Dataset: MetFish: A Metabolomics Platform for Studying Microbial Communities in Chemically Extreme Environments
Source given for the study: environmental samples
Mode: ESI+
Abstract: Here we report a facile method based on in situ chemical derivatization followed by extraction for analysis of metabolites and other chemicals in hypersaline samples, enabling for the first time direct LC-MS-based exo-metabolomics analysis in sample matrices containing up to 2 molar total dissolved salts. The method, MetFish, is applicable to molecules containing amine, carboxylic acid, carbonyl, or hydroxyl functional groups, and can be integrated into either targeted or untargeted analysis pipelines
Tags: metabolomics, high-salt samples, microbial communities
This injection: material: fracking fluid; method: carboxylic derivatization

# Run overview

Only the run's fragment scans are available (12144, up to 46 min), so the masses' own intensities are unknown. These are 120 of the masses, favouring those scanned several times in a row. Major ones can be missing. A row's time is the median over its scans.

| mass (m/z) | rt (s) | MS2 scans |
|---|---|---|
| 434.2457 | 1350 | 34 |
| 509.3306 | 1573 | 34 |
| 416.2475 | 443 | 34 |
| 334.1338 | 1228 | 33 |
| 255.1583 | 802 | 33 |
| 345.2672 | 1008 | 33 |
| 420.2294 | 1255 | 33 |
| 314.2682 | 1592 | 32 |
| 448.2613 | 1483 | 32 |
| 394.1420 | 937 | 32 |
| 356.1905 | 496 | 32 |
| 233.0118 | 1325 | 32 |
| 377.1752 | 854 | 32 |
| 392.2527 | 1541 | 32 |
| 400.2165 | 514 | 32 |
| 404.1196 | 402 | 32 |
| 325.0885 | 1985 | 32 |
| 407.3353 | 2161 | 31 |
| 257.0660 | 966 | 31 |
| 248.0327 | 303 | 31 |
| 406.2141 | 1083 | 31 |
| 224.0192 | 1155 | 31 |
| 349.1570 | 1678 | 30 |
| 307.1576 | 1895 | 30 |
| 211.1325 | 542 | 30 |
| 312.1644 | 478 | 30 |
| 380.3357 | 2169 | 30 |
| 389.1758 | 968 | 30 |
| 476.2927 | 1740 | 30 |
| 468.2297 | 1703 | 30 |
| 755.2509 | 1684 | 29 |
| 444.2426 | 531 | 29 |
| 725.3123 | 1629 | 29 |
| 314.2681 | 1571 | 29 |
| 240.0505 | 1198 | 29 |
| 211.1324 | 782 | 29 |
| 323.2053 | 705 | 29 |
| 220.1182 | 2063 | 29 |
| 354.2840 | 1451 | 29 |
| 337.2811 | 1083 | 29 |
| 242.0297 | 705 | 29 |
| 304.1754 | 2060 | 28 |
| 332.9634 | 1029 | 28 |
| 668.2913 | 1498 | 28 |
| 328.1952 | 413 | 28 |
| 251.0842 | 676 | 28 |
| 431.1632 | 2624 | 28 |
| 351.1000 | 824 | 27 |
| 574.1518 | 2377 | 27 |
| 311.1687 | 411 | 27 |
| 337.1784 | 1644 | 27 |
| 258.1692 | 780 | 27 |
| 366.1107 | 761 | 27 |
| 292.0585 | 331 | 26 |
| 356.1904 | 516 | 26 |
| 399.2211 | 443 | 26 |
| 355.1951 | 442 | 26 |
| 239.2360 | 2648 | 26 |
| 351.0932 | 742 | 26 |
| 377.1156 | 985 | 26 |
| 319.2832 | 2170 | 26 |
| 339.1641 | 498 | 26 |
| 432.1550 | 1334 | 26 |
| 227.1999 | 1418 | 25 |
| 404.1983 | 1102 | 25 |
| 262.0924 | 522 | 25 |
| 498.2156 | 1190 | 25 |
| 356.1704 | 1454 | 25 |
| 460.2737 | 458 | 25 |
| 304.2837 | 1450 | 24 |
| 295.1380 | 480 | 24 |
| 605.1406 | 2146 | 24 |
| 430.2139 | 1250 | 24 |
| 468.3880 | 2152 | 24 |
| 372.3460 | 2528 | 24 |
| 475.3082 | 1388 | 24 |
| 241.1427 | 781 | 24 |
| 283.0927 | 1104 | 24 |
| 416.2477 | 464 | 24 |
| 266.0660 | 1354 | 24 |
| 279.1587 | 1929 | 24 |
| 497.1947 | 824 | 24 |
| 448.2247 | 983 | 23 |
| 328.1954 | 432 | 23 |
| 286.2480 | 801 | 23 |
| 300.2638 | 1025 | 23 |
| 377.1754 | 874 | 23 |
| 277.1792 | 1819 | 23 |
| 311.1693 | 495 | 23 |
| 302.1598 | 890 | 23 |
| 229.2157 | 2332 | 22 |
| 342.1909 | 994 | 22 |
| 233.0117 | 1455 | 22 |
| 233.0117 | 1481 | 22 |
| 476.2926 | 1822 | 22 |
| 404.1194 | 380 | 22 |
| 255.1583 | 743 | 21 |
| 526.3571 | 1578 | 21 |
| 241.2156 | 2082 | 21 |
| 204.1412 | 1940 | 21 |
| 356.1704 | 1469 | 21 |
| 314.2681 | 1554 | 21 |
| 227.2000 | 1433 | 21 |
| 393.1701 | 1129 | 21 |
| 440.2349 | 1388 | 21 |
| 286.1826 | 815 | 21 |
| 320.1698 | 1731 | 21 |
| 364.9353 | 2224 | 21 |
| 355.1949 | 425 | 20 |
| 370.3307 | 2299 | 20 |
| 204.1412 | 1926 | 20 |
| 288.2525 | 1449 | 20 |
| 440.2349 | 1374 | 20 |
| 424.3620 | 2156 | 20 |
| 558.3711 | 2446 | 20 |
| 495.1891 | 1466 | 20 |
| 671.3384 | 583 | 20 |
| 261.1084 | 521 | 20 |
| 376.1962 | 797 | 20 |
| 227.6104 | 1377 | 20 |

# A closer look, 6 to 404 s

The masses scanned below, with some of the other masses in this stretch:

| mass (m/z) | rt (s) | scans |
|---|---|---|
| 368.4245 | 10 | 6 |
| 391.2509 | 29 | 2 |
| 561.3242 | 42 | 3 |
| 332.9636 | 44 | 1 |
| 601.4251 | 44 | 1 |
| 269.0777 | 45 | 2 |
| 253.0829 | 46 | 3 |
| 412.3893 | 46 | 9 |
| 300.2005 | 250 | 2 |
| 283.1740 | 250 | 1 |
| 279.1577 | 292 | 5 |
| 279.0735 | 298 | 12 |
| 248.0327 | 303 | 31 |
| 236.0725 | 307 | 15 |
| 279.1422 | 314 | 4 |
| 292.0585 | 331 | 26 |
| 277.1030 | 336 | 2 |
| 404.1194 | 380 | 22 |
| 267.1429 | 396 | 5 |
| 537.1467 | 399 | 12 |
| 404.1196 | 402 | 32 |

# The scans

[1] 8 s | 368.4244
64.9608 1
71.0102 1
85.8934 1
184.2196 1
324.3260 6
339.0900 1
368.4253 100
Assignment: Ion formula probably C25H54N+.

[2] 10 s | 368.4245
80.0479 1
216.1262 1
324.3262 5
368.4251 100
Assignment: Ion formula probably C25H54N+.

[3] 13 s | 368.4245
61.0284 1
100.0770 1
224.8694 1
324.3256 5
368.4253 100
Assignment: Ion formula probably C25H54N+.

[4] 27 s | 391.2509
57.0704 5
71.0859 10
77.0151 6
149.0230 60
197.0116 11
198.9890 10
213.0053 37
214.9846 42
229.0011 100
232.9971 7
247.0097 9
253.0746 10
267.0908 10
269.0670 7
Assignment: By mass alone: 71.0859 C5H11+, 57.0704 C4H9+. Formula: undetermined. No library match.

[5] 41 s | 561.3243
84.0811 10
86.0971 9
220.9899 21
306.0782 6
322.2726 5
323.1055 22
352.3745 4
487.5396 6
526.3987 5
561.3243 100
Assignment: By mass alone: 86.0971 C5H12N+, 84.0811 C5H10N+. Possible markers: 86.0971 (leucine or isoleucine immonium), 84.0811 (lysine or pipecolate immonium). Formula: undetermined. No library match.

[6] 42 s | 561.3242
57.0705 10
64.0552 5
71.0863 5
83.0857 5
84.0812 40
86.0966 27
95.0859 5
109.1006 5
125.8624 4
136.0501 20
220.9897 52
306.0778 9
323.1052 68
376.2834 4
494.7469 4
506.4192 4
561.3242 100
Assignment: By mass alone: 95.0859 C7H11+, 86.0966 C5H12N+, 84.0812 C5H10N+, 83.0857 C6H11+, 57.0705 C4H9+. Possible markers: 86.0966 (leucine or isoleucine immonium), 84.0812 (lysine or pipecolate immonium). Formula: undetermined. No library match.

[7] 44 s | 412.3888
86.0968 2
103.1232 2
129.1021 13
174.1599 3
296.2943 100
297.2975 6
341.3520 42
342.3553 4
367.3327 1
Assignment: Ion formula probably C24H50N3O2+. (p = 0.88).
Annotated peaks:
  296.2943 = C19H38NO+ (loss of C5H12N2O)
  129.1021 = C6H13N2O+

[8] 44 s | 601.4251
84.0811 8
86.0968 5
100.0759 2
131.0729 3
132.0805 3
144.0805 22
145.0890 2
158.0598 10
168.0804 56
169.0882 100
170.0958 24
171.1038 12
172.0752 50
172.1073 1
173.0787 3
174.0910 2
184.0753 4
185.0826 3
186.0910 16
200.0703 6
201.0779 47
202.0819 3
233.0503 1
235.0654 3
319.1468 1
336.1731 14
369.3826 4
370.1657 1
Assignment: By mass alone: 158.0598 C10H8NO+, 144.0805 C10H10N+, 86.0968 C5H12N+, 84.0811 C5H10N+. Formula: undetermined. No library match.

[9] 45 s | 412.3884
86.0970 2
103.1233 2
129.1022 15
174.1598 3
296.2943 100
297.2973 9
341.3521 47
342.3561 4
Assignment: Ion formula probably C24H50N3O2+. (p = 0.88).
Annotated peaks:
  341.3521 = C21H45N2O+ (loss of C3H5NO)
  296.2943 = C19H38NO+ (loss of C5H12N2O)
  129.1022 = C6H13N2O+

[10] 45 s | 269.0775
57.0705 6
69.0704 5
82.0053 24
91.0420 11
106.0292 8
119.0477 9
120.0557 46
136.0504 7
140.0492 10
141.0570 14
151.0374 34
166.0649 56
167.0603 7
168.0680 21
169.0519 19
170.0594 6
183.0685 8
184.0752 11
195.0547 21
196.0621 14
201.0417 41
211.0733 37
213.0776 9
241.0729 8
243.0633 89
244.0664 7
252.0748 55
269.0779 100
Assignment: Likely calcium adduct ion: CaC8H18N2O4Na+. (p = 0.61)

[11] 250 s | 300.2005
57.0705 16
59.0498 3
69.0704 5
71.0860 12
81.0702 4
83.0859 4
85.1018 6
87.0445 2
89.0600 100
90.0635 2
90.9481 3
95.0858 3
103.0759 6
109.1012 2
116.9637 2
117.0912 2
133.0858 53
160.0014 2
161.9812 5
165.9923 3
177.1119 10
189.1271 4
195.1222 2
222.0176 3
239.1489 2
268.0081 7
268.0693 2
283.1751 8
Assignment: [M+NH4]+ of C12H26O7; probably Hexaethylene glycol, OCCOCCOCCOCCOCCOCCO or a near isomer. (p = 0.88). Class: Organooxygen compounds.
Ranked candidates for C12H26O7 [M+NH4]+:
  Hexaethylene glycol, OCCOCCOCCOCCOCCOCCO 0.43
  none of these 0.57
Annotated peaks:
  283.1751 = C12H27O7+ (loss of NH3)
  133.0858 = C6H13O3+
  103.0759 = C5H11O2+
  89.0600 = C4H9O2+
  85.1018 = C6H13+
  83.0859 = C6H11+
  71.0860 = C5H11+
  69.0704 = C5H9+
  57.0705 = C4H9+

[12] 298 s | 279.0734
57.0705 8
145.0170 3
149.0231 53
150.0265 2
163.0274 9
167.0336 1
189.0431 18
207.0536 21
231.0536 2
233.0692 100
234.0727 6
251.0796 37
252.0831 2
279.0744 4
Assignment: Likely metal adduct ion. (p = 0.60)

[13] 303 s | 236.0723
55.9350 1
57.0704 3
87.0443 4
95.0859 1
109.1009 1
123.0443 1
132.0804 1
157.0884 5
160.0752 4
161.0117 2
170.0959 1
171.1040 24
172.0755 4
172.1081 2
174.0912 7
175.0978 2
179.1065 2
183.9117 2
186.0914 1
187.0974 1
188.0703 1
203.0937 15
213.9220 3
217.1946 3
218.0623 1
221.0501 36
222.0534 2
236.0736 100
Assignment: Tentatively 5-(dimethylamino)naphthalene-1-sulfinic acid, CN(C)c1cccc2c(S(=O)O)cccc12 (C12H13NO2S, [M+H]+). (p = 0.53). Class: Naphthalenes.
Ranked candidates for C12H13NO2S [M+H]+:
  5-(dimethylamino)naphthalene-1-sulfinic acid, CN(C)c1cccc2c(S(=O)O)cccc12 0.53
  none of these 0.47
Annotated peaks:
  236.0736 = precursor
  221.0501 = C11H11NO2S+•
  203.0937 = C12H13NO2+•
  174.0912 = C11H12NO+ (loss of CH2OS)
  172.0755 = C11H10NO+ (loss of CH4OS)
  171.1040 = C12H13N+•
  160.0752 = C10H10NO+ (loss of C2H4OS)
  157.0884 = C11H11N+•
  87.0443 = C4H7O2+ (loss of C8H7NS)
  57.0704 = C4H9+ (loss of C8H5NO2S)

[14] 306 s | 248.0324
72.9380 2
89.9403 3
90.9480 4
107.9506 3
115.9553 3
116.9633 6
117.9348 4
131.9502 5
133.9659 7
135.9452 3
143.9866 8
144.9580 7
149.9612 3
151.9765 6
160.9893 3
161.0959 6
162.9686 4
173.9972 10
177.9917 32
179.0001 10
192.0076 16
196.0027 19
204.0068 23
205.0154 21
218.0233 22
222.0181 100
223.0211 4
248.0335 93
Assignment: Mass differences fit CH2O to 218.0233. Candidate ion formulas, none certain: C7H10N3O5S+, score 0.13. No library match.

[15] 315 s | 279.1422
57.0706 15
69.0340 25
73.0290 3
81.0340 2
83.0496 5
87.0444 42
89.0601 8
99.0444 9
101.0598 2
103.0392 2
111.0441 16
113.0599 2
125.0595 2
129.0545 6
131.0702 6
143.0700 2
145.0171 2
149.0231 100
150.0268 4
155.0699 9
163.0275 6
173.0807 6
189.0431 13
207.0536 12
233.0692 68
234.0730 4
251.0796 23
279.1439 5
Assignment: C12H23O7+; most likely C12H22O7 as [M+H]+. No structure assigned. This scan alone may not settle the call. (p = 0.82).
Ranked candidates for C12H22O7 [M+H]+:
  OCCOCCOC=COC=COCCOCCO 0.15
  OCCOCCOC1COC2C(OCCO)COC12 (in silico) 0.04
  none of these 0.81
Annotated peaks:
  279.1439 = precursor
  173.0807 = C8H13O4+ (loss of C4H10O3)
  149.0231 = C8H5O3+
  131.0702 = C6H11O3+ (loss of C6H12O4)
  129.0545 = C6H9O3+ (loss of C6H14O4)
  111.0441 = C6H7O2+
  99.0444 = C5H7O2+ (loss of C7H16O5)
  89.0601 = C4H9O2+ (loss of C8H14O5)
  87.0444 = C4H7O2+ (loss of C8H16O5)
  83.0496 = C5H7O+ (loss of C7H16O6)
  69.0340 = C4H5O+
  57.0706 = C4H9+

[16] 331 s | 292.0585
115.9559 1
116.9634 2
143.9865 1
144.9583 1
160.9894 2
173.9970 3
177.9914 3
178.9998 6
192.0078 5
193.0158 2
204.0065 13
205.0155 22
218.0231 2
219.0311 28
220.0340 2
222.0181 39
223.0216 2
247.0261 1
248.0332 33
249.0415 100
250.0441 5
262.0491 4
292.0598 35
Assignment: Candidate ion formulas, none certain: C9H14N3O6S+, score 0.17. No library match.

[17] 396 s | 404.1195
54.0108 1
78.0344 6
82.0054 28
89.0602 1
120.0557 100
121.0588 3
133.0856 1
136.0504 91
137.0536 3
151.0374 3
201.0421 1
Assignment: By mass alone: 120.0557 C6H6N3+, 78.0344 C5H4N+. Candidate ion formulas, none certain: C17H18N5O7+, score 0.13. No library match.

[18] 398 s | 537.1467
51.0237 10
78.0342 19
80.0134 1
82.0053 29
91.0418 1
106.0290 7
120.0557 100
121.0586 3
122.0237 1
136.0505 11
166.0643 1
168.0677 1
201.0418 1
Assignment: Ion formula probably C24H17N12O4+. (p = 0.78).
Ranked candidates for C12H8N6O2 [2M+H]+:
  O=[N+]([O-])c1ccccc1N=Nn1nnc2ccccc21 (in silico) 0.13
  5-(benzotriazol-1-yloxy)-2H-benzotriazol-4-ol, Oc1c(On2nnc3ccccc32)ccc2n[nH]nc12 0.12
  none of these 0.75
Annotated peaks:
  136.0505 = C6H6N3O+
  120.0557 = C6H6N3+
  106.0290 = C6H4NO+
  82.0053 = C4H2O2+•
  78.0342 = C5H4N+
  51.0237 = C4H3+

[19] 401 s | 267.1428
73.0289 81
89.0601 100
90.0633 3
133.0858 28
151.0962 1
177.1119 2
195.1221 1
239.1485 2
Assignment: C11H23O7+; most likely C11H22O7 as [M+H]+. No structure assigned. (p = 0.99). Class: Carboxylic acids and derivatives.
Ranked candidates for C11H22O7 [M+H]+:
  O=COCCOCCOCCOCCOCCO (in silico) 0.22
  none of these 0.78
Annotated peaks:
  133.0858 = C6H13O3+ (loss of C5H10O4)
  89.0601 = C4H9O2+ (loss of C7H14O5)
  73.0289 = C3H5O2+ (loss of C8H18O5)

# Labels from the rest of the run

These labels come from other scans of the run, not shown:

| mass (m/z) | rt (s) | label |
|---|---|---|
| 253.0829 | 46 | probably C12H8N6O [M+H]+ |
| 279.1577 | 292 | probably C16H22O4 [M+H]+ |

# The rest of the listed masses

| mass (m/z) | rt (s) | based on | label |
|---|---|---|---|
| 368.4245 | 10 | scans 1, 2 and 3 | tentatively C25H54N+ |
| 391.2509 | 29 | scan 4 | unknown |
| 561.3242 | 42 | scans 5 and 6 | unknown |
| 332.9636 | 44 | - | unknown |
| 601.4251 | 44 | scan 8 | unknown |
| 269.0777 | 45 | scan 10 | probably a calcium adduct ion |
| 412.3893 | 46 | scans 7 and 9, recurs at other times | tentatively C24H50N3O2+ (perhaps background, or a peak's tail) |
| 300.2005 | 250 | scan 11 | likely Hexaethylene glycol or an isomer, C12H26O7 [M+NH4]+, usually a lab contaminant |
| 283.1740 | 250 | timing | probably [M+H]+ of the molecule that gives 300.2005 (likely Hexaethylene glycol or an isomer), usually a lab contaminant |
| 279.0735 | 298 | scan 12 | probably a metal adduct ion |
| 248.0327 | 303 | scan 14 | unknown |
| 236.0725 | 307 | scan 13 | tentatively 5-(dimethylamino)naphthalene-1-sulfinic acid, C12H13NO2S [M+H]+ |
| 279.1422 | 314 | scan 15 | probably C12H22O7 [M+H]+ |
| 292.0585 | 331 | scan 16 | unknown |
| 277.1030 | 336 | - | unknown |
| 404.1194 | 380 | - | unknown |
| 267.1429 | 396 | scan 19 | probably C11H22O7 [M+H]+, in a PEG-type series, so probably a contaminant |
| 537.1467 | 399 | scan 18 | tentatively C24H17N12O4+ |
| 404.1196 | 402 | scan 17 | unknown |

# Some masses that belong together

- At 250 s, 2 masses probably come from one molecule, likely Hexaethylene glycol or an isomer (C12H26O7), usually a lab contaminant: 300.2005 [M+NH4]+ and 283.1740 [M+H]+.